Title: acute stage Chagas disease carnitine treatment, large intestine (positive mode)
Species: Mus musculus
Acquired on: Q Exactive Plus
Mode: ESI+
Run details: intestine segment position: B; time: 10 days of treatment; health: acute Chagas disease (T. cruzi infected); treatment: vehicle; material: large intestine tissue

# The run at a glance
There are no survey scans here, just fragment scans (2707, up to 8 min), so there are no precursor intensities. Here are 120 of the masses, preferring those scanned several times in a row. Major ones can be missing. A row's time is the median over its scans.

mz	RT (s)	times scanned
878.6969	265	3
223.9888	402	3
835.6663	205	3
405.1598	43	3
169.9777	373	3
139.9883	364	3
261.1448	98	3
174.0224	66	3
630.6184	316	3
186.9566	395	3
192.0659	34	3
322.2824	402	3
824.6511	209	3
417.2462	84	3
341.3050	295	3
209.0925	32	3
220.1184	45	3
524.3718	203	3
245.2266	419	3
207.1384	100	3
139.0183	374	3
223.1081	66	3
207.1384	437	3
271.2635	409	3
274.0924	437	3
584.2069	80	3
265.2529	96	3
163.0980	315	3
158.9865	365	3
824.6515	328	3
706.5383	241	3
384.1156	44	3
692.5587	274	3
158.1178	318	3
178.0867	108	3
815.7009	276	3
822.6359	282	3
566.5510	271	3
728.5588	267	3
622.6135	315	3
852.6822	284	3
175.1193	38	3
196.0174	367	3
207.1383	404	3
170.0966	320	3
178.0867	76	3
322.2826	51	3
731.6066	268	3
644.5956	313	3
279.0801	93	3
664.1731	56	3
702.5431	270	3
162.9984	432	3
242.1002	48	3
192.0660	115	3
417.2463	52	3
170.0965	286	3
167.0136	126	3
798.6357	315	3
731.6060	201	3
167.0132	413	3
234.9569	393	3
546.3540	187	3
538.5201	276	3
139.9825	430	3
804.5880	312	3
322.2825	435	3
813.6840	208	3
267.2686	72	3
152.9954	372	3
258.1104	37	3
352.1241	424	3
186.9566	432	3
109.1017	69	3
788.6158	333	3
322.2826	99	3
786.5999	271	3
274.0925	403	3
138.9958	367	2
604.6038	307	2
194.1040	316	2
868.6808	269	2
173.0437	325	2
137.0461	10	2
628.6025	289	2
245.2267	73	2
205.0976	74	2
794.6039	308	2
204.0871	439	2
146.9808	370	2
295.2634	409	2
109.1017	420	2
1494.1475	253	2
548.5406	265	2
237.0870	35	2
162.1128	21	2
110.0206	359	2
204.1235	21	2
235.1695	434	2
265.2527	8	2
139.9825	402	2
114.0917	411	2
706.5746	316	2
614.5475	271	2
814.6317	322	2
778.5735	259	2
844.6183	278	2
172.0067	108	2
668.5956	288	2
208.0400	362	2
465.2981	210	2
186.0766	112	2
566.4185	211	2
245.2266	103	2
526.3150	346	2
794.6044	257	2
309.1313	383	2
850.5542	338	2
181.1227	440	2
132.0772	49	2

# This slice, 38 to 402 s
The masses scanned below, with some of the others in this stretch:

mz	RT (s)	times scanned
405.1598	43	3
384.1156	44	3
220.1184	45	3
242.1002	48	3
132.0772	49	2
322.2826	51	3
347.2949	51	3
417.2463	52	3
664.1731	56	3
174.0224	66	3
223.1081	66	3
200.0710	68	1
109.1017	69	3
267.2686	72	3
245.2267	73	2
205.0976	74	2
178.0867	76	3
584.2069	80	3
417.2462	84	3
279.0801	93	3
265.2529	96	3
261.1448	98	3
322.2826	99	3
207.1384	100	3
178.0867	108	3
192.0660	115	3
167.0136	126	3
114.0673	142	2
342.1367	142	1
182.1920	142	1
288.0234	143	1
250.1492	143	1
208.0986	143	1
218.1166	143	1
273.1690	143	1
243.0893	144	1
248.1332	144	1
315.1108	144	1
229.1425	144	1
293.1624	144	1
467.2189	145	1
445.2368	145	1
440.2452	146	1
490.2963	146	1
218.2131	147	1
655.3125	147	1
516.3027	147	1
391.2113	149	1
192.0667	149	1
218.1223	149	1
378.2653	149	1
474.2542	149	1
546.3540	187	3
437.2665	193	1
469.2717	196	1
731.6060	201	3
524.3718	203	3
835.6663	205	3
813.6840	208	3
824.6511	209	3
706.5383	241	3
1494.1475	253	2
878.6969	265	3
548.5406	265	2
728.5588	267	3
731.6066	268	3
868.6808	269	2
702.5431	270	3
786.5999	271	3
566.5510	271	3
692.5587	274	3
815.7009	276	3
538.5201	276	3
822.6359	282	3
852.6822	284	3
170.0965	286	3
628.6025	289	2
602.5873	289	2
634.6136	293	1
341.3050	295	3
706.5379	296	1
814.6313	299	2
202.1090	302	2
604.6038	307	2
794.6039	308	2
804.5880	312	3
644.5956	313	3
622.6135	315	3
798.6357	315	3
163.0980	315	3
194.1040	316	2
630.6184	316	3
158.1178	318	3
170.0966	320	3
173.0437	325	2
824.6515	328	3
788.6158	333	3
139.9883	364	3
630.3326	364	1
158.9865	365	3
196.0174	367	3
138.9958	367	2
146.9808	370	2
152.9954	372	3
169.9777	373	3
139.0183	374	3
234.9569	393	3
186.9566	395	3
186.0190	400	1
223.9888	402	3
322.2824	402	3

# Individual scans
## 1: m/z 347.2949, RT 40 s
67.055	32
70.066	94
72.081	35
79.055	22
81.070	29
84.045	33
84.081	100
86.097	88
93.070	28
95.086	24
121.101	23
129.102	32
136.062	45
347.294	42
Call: By mass alone: 121.101 C9H13+, 95.086 C7H11+, 93.070 C7H9+, 86.097 C5H12N+, 84.081 C5H10N+, 84.045 C4H6NO+, 81.070 C6H9+, 79.055 C6H7+, 72.081 C4H10N+, 70.066 C4H8N+, 67.055 C5H7+.

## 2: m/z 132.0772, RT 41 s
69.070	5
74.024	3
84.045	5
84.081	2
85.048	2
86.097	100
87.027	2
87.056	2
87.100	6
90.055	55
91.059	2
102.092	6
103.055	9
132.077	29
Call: The ion is C4H10N3O2+. Much of the strong signal is not assigned to this ion.

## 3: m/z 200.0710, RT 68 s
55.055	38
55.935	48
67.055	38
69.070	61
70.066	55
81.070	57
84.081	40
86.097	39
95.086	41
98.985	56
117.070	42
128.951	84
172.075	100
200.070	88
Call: Precursor loses CO to 172.075. By mass alone: 117.070 C9H9+, 67.055 C5H7+.

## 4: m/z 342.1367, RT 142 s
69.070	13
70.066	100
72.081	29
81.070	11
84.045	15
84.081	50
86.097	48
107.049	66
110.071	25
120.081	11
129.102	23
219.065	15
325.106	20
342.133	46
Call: By mass alone: 120.081 C8H10N+, 110.071 C5H8N3+, 107.049 C7H7O+, 86.097 C5H12N+, 84.081 C5H10N+, 84.045 C4H6NO+, 81.070 C6H9+, 72.081 C4H10N+, 70.066 C4H8N+, 69.070 C5H9+.

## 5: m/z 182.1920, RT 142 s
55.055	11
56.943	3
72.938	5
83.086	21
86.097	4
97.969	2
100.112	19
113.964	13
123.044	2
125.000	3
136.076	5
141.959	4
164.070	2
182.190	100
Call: By mass alone: 100.112 C6H14N+, 86.097 C5H12N+, 83.086 C6H11+, 55.055 C4H7+.

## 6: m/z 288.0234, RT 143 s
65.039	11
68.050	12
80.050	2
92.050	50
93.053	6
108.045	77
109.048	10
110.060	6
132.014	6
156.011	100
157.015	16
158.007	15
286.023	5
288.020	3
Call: By mass alone: 108.045 C6H6NO+, 68.050 C4H6N+, 65.039 C5H5+.

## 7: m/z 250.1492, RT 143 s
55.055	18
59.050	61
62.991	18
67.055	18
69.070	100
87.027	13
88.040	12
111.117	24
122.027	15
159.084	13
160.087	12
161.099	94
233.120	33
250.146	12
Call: By mass alone: 111.117 C8H15+, 88.040 C3H6NO2+, 69.070 C5H9+, 59.050 C3H7O+, 55.055 C4H7+.

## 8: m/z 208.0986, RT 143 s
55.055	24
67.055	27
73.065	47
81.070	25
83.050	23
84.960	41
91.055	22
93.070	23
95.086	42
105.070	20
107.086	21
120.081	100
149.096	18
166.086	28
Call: By mass alone: 120.081 C8H10N+, 107.086 C8H11+, 105.070 C8H9+, 95.086 C7H11+, 93.070 C7H9+, 91.055 C7H7+, 83.050 C5H7O+, 81.070 C6H9+, 73.065 C4H9O+, 67.055 C5H7+, 55.055 C4H7+.

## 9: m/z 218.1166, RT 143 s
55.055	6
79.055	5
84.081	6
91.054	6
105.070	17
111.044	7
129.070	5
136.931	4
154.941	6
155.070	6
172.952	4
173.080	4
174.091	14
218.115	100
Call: By mass alone: 129.070 C10H9+, 105.070 C8H9+, 91.054 C7H7+, 84.081 C5H10N+, 79.055 C6H7+, 55.055 C4H7+.

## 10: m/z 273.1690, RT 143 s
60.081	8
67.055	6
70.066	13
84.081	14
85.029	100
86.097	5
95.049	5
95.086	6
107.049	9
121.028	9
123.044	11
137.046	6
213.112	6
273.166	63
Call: By mass alone: 95.086 C7H11+, 95.049 C6H7O+, 86.097 C5H12N+, 85.029 C4H5O2+, 84.081 C5H10N+, 70.066 C4H8N+, 67.055 C5H7+, 60.081 C3H10N+.

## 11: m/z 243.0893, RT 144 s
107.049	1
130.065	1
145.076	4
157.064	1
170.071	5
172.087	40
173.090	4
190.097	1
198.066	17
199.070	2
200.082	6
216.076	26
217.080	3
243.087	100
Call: Likely lumichrome, Cc1cc2nc3[nH]c(=O)[nH]c(=O)c3nc2cc1C (C12H10N4O2, [M+H]+). Class: Pteridines and derivatives.
Annotated peaks:
243.087 = C12H11N4O2+ (precursor)
216.076 = C11H10N3O2+ (HCN lost)
200.082 = C11H10N3O+ (HNCO lost)
198.066 = C11H8N3O+ (CH3NO lost)
172.087 = C10H10N3+ (C2HNO2 lost)
170.071 = C10H8N3+ (C2H3NO2 lost)
145.076 = C9H9N2+ (C3H2N2O2 lost)
Possible structures for C12H10N4O2 [M+H]+ (probability):
88% lumichrome, Cc1cc2nc3[nH]c(=O)[nH]c(=O)c3nc2cc1C
12% other

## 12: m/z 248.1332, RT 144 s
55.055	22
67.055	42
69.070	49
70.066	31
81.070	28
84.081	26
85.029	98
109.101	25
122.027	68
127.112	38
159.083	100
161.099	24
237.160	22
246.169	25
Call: By mass alone: 109.101 C8H13+, 85.029 C4H5O2+, 84.081 C5H10N+, 81.070 C6H9+, 70.066 C4H8N+, 69.070 C5H9+, 67.055 C5H7+, 55.055 C4H7+.

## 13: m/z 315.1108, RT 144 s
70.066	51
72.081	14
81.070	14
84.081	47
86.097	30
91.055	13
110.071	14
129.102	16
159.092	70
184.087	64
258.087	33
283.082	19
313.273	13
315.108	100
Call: By mass alone: 159.092 C10H11N2+, 110.071 C5H8N3+, 91.055 C7H7+, 86.097 C5H12N+, 84.081 C5H10N+, 81.070 C6H9+, 72.081 C4H10N+, 70.066 C4H8N+.

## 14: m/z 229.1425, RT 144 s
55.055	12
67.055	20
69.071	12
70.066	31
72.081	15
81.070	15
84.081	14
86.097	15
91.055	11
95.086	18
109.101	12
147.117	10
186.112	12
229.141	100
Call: By mass alone: 109.101 C8H13+, 95.086 C7H11+, 86.097 C5H12N+, 84.081 C5H10N+, 81.070 C6H9+, 72.081 C4H10N+, 70.066 C4H8N+, 69.071 C5H9+, 67.055 C5H7+, 55.055 C4H7+.

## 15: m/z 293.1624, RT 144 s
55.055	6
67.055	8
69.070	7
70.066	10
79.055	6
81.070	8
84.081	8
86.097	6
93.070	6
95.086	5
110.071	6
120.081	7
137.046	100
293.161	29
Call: By mass alone: 120.081 C8H10N+, 110.071 C5H8N3+, 95.086 C7H11+, 93.070 C7H9+, 86.097 C5H12N+, 84.081 C5H10N+, 81.070 C6H9+, 79.055 C6H7+, 70.066 C4H8N+, 69.070 C5H9+, 67.055 C5H7+, 55.055 C4H7+.

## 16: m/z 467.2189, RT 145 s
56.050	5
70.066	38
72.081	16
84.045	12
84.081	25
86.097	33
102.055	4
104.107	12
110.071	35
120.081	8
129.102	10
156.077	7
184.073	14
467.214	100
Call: By mass alone: 156.077 C6H10N3O2+, 120.081 C8H10N+, 110.071 C5H8N3+, 104.107 C5H14NO+, 102.055 C4H8NO2+, 86.097 C5H12N+, 84.081 C5H10N+, 84.045 C4H6NO+, 72.081 C4H10N+, 70.066 C4H8N+, 56.050 C3H6N+.

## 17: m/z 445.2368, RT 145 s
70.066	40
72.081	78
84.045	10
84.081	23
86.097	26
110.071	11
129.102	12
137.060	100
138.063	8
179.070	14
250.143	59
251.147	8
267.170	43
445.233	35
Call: Tentatively JBIR-94, COc1cc(CCC(=O)NCCCCNC(=O)CCc2ccc(O)c(OC)c2)ccc1O (C24H32N2O6, [M+H]+). Class: Phenols.
Annotated peaks:
445.233 = C24H33N2O6+ (precursor)
267.170 = C14H23N2O3+
250.143 = C14H20NO3+
179.070 = C10H11O3+
137.060 = C8H9O2+
129.102 = C6H13N2O+
86.097 = C5H12N+
84.081 = C5H10N+
84.045 = C4H6NO+
72.081 = C4H10N+
70.066 = C4H8N+
Possible structures for C24H32N2O6 [M+H]+ (probability):
61% JBIR-94, COc1cc(CCC(=O)NCCCCNC(=O)CCc2ccc(O)c(OC)c2)ccc1O
3% COc1ccc(CCC(=O)NCCCCNC(=O)CCc2ccc(OC)c(O)c2)cc1O (in silico)
36% other

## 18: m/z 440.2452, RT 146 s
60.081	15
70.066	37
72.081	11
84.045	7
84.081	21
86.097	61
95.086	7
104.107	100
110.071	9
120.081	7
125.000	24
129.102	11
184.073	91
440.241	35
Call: By mass alone: 120.081 C8H10N+, 110.071 C5H8N3+, 104.107 C5H14NO+, 95.086 C7H11+, 86.097 C5H12N+, 84.081 C5H10N+, 84.045 C4H6NO+, 72.081 C4H10N+, 70.066 C4H8N+, 60.081 C3H10N+.

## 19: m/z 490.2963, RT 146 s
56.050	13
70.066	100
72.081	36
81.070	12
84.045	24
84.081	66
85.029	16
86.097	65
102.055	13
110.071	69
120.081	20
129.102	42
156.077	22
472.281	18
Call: By mass alone: 156.077 C6H10N3O2+, 120.081 C8H10N+, 110.071 C5H8N3+, 102.055 C4H8NO2+, 86.097 C5H12N+, 85.029 C4H5O2+, 84.081 C5H10N+, 84.045 C4H6NO+, 81.070 C6H9+, 72.081 C4H10N+, 70.066 C4H8N+, 56.050 C3H6N+.

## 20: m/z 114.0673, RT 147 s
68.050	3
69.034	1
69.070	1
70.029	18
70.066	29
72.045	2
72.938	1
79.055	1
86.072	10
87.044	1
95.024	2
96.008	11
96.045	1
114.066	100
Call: Precursor loses CO to 86.072. By mass alone: 72.045 C3H6NO+, 70.066 C4H8N+, 70.029 C3H4NO+, 68.050 C4H6N+.

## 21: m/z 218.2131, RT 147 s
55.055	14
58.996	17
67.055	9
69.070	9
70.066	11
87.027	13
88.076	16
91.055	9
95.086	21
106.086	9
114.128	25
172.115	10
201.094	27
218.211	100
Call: By mass alone: 114.128 C7H16N+, 106.086 C4H12NO2+, 88.076 C4H10NO+.

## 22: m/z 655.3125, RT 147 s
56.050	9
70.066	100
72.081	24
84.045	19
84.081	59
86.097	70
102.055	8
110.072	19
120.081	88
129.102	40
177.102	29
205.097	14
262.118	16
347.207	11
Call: C32H43N6O9+; most likely C32H42N6O9 as [M+H]+. No structure assigned. Class: Polypeptides. A better scan would help confirm this.
Annotated peaks:
205.097 = C11H13N2O2+
177.102 = C10H13N2O+
129.102 = C6H13N2O+
120.081 = C8H10N+
110.072 = C5H8N3+
102.055 = C4H8NO2+
86.097 = C5H12N+
84.081 = C5H10N+
84.045 = C4H6NO+
72.081 = C4H10N+
70.066 = C4H8N+
56.050 = C3H6N+
Possible structures for C32H42N6O9 [M+H]+ (probability):
29% CC(C)CC(NC(=O)CNC(=O)C(Cc1ccccc1)NC(=O)CN)C(=O)NC(Cc1ccccc1)C(=O)NC(CC(=O)O)C(=O)O
3% CCC(C)C(NC(=O)CNC(=O)C(Cc1ccccc1)NC(=O)CN)C(=O)NC(Cc1ccccc1)C(=O)NC(CC(=O)O)C(=O)O (in silico)
68% other

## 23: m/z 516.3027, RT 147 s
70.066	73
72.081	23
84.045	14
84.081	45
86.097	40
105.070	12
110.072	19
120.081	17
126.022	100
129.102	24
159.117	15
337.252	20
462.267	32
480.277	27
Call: C26H46NO7S+; most likely C26H45NO7S as [M+H]+. No structure assigned. Class: Steroids and steroid derivatives.
Annotated peaks:
480.277 = C26H42NO5S+ (2 H2O lost)
462.267 = C26H40NO4S+ (3 H2O lost)
337.252 = C24H33O+
159.117 = C12H15+
126.022 = C2H8NO3S+
120.081 = C8H10N+
105.070 = C8H9+
86.097 = C5H12N+
84.081 = C5H10N+
84.045 = C4H6NO+
72.081 = C4H10N+
70.066 = C4H8N+
Possible structures for C26H45NO7S [M+H]+ (probability):
8% CC(CCC(=O)NCCS(=O)(=O)O)C1CCC2C3(O)CCC4CC(O)CCC4(C)C3CC(O)C12C
3% taurohyocholic acid, CC(CCC(=O)NCCS(=O)(=O)O)C1CCC2C3C(O)C(O)C4CC(O)CCC4(C)C3CCC12C
89% other

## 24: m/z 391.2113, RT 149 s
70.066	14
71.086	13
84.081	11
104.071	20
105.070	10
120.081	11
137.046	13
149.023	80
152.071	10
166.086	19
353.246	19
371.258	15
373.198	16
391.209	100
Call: By mass alone: 120.081 C8H10N+, 105.070 C8H9+, 104.071 C4H10NO2+, 84.081 C5H10N+, 71.086 C5H11+, 70.066 C4H8N+.

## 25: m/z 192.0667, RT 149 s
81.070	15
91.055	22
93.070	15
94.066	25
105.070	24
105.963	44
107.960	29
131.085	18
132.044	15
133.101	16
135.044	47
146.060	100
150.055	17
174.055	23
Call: C10H10NO3+; most likely C10H9NO3 as [M+H]+. No structure assigned.
Annotated peaks:
174.055 = C10H8NO2+ (H2O lost)
150.055 = C8H8NO2+ (C2H2O lost)
146.060 = C9H8NO+ (CH2O2 lost)
135.044 = C8H7O2+ (C2H3NO lost)
132.044 = C8H6NO+ (C2H4O2 lost)
105.070 = C8H9+ (C2HNO3 lost)
94.066 = C6H8N+ (C4H2O3 lost)
93.070 = C7H9+ (C3HNO3 lost)
91.055 = C7H7+
Possible structures for C10H9NO3 [M+H]+ (probability):
49% 5-hydroxyindole-3-acetic acid, O=C(O)Cc1c[nH]c2ccc(O)cc12
51% other

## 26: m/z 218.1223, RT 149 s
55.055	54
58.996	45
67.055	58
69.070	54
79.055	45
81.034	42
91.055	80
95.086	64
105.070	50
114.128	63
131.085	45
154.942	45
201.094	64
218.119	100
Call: By mass alone: 114.128 C7H16N+, 95.086 C7H11+, 69.070 C5H9+, 67.055 C5H7+, 55.055 C4H7+.

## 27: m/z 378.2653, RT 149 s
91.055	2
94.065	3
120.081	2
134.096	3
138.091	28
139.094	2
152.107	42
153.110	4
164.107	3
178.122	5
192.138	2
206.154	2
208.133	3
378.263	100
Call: Formula candidates: C22H36NO4+ 0.88. If C22H36NO4+: fragment formulas: 208.133 C12H18NO2+, 206.154 C13H20NO+, 192.138 C12H18NO+, 178.122 C11H16NO+, 164.107 C10H14NO+, 152.107 C9H14NO+, 138.091 C8H12NO+, 134.096 C9H12N+, 120.081 C8H10N+, 94.065 C6H8N+, 91.055 C7H7+.

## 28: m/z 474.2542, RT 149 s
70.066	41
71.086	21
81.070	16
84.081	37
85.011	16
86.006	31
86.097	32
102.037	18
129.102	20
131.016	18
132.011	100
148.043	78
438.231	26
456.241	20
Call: C23H40NO7S+; most likely C23H39NO7S as [M+H]+. No structure assigned. A better scan would help confirm this.
Annotated peaks:
456.241 = C23H38NO6S+ (H2O lost)
438.231 = C23H36NO5S+ (2 H2O lost)
148.043 = C5H10NO2S+
132.011 = C4H6NO2S+
131.016 = C5H7O2S+
102.037 = C4H8NS+
86.097 = C5H12N+
86.006 = C3H4NS+
85.011 = C4H5S+
84.081 = C5H10N+
81.070 = C6H9+
71.086 = C5H11+
70.066 = C4H8N+

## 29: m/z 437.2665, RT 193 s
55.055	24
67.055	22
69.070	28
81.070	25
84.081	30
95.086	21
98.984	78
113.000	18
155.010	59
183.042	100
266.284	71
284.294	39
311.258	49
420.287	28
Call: By mass alone: 95.086 C7H11+, 84.081 C5H10N+, 81.070 C6H9+, 69.070 C5H9+, 67.055 C5H7+, 55.055 C4H7+.

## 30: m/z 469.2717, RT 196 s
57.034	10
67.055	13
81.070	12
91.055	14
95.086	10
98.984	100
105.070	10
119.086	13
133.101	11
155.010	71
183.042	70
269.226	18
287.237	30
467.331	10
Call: Formula candidates: C25H42O6P+ 0.45. By mass alone: 133.101 C10H13+, 119.086 C9H11+, 105.070 C8H9+, 95.086 C7H11+, 91.055 C7H7+, 81.070 C6H9+, 67.055 C5H7+, 57.034 C3H5O+.

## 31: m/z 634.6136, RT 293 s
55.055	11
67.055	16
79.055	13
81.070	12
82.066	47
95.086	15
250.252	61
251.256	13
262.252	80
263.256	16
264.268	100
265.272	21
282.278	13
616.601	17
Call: Level 3: Cer 41:2;O2 | C41H79NO3 | [M+H]+.
Annotated peaks:
264.268 = C18H34N+
262.252 = C18H32N+
95.086 = C7H11+
82.066 = C5H8N+
81.070 = C6H9+
79.055 = C6H7+
67.055 = C5H7+
55.055 = C4H7+

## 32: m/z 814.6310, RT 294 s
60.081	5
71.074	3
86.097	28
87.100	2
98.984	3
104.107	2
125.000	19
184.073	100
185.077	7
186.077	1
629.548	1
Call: [M+H]+ of PC 38:2, C46H88NO8P (rule-based lipid annotation).
Annotated peaks:
184.073 = C5H15NO4P+
125.000 = C2H6O4P+
86.097 = C5H12N+
60.081 = C3H10N+

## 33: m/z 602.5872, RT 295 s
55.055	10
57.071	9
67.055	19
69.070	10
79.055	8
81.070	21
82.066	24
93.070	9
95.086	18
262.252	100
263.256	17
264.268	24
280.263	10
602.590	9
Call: The ion is C40H76NO2+. Class: Fatty Acyls.
Annotated peaks:
602.590 = C40H76NO2+ (precursor)
280.263 = C18H34NO+
264.268 = C18H34N+
262.252 = C18H32N+
95.086 = C7H11+
93.070 = C7H9+
82.066 = C5H8N+
81.070 = C6H9+
79.055 = C6H7+
69.070 = C5H9+
67.055 = C5H7+
57.071 = C4H9+
55.055 = C4H7+

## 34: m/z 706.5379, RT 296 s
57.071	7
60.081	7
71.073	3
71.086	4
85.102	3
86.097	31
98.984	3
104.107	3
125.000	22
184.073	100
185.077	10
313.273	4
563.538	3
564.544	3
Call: Fragments are those of a phosphatidylcholine. Mass fits PC 30:0, C38H76NO8P, as [M+H]+.
Annotated peaks:
313.273 = C19H37O3+
184.073 = C5H15NO4P+
125.000 = C2H6O4P+
86.097 = C5H12N+
71.086 = C5H11+
60.081 = C3H10N+
57.071 = C4H9+

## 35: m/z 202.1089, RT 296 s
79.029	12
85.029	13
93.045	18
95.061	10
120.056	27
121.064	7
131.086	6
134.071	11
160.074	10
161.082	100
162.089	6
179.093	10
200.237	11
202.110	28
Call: The ion is C10H12N5+.
Annotated peaks:
202.110 = C10H12N5+ (precursor)
161.082 = C8H9N4+ (C2H3N lost)
160.074 = C8H8N4+•
134.071 = C7H8N3+ (C3H4N2 lost)
120.056 = C6H6N3+ (C4H6N2 lost)
95.061 = C5H7N2+
93.045 = C5H5N2+
79.029 = C4H3N2+

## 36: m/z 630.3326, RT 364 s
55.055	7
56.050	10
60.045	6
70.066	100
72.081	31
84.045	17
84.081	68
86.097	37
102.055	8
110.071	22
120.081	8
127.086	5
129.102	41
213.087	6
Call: Formula candidates: C40H44N3O4+ 0.12. By mass alone: 120.081 C8H10N+, 110.071 C5H8N3+, 102.055 C4H8NO2+, 86.097 C5H12N+, 84.081 C5H10N+, 84.045 C4H6NO+, 72.081 C4H10N+, 70.066 C4H8N+, 60.045 C2H6NO+, 56.050 C3H6N+, 55.055 C4H7+.

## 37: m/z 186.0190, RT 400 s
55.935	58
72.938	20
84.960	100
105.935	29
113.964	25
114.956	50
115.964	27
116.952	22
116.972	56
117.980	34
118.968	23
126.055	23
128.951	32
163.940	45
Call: Likely inorganic or metal-containing ion.

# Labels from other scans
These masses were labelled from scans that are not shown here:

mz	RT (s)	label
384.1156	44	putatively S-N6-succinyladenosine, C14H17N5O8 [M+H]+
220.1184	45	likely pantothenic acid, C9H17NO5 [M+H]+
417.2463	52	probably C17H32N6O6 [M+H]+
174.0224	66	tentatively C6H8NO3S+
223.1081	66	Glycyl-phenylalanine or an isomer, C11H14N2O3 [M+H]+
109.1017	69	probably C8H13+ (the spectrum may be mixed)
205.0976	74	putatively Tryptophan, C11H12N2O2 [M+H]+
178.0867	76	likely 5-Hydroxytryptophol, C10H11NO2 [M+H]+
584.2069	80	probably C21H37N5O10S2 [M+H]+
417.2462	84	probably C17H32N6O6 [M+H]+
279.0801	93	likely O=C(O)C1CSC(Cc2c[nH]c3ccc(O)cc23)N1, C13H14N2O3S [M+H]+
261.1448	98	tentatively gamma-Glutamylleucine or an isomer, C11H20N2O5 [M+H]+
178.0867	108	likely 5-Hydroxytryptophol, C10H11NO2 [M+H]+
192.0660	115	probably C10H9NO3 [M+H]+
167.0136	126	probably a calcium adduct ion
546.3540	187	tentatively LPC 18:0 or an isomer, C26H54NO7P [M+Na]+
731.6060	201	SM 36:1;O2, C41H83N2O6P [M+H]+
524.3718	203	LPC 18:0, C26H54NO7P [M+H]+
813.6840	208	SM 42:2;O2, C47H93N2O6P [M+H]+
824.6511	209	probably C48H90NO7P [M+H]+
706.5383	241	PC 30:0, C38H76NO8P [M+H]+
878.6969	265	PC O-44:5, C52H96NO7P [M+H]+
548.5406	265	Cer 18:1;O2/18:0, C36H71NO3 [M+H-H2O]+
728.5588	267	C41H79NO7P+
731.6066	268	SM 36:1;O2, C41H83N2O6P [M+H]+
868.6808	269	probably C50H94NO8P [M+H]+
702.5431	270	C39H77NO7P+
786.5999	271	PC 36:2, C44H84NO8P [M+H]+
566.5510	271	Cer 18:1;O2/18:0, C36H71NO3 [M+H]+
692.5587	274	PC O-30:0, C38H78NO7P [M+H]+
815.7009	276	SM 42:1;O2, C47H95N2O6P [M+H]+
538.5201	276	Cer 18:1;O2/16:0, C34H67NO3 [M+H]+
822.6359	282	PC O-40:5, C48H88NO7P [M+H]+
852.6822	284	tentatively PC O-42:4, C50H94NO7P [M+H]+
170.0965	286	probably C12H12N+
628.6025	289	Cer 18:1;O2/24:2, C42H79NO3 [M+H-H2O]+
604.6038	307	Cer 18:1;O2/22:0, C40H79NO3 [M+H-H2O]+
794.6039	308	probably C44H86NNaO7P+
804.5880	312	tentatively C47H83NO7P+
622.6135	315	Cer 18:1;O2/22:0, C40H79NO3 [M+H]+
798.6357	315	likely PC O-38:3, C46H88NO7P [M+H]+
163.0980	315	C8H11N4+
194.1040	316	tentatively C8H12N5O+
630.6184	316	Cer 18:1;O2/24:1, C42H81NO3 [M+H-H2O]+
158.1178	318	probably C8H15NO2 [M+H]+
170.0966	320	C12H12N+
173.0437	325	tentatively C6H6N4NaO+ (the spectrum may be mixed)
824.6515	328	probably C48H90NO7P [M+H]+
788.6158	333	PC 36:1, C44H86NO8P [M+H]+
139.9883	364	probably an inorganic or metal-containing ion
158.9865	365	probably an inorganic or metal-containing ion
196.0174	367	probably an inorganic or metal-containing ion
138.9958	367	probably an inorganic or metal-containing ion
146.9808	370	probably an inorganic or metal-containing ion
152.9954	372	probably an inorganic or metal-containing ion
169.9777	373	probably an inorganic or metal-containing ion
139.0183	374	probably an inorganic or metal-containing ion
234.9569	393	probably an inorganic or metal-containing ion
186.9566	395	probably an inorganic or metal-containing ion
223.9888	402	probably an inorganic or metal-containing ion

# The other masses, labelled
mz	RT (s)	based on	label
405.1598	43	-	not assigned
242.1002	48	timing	probably [M+Na]+ of the molecule that gives 220.1184 (likely pantothenic acid)
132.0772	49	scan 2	probably C4H10N3O2+ (the spectrum may be mixed)
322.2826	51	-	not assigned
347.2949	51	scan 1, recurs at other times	not assigned (perhaps background, or a peak's tail)
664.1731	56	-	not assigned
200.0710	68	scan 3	not assigned
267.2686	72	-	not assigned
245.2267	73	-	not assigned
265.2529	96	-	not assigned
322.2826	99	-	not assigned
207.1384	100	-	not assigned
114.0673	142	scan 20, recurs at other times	not assigned (perhaps background, or a peak's tail)
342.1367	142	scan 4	not assigned
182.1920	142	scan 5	not assigned
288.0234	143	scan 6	not assigned
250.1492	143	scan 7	not assigned
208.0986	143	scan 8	not assigned
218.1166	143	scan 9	not assigned
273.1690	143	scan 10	not assigned
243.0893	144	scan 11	likely lumichrome, C12H10N4O2 [M+H]+
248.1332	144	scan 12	not assigned
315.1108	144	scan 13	not assigned
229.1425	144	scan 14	not assigned
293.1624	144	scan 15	not assigned
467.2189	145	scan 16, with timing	probably [M+Na]+ of the molecule that gives 445.2368 (tentatively JBIR-94)
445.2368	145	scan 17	tentatively JBIR-94, C24H32N2O6 [M+H]+
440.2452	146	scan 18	not assigned
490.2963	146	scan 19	not assigned
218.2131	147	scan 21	not assigned
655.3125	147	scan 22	probably C32H42N6O9 [M+H]+
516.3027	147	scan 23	probably C26H45NO7S [M+H]+
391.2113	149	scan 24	not assigned
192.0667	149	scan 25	probably C10H9NO3 [M+H]+
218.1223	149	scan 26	not assigned
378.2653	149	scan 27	not assigned
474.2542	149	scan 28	probably C23H39NO7S [M+H]+
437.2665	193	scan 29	not assigned
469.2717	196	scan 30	not assigned
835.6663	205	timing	probably [M+Na]+ of the molecule that gives 813.6840 (SM 42:2;O2)
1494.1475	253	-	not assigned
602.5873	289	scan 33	C40H76NO2+
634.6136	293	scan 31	Cer 41:2;O2, C41H79NO3 [M+H]+
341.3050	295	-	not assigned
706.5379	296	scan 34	PC 30:0, C38H76NO8P [M+H]+
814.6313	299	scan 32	PC 38:2, C46H88NO8P [M+H]+
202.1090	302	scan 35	C10H12N5+
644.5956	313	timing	probably [M+Na]+ of the molecule that gives 622.6135 (Cer 18:1;O2/22:0)
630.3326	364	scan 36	not assigned
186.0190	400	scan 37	probably an inorganic or metal-containing ion
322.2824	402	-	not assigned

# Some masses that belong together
- At 45 s, 2 masses probably come from one molecule, likely pantothenic acid (C9H17NO5): 220.1184 [M+H]+ and 242.1002 [M+Na]+.
- At 145 s, 2 masses probably come from one molecule, tentatively JBIR-94 (C24H32N2O6): 445.2368 [M+H]+ and 467.2189 [M+Na]+.
- At 208 s, 2 masses probably come from one molecule, SM 42:2;O2 (C47H93N2O6P): 813.6840 [M+H]+ and 835.6663 [M+Na]+.
- At 315 s, 2 masses probably come from one molecule, Cer 18:1;O2/22:0 (C40H79NO3): 622.6135 [M+H]+ and 644.5956 [M+Na]+.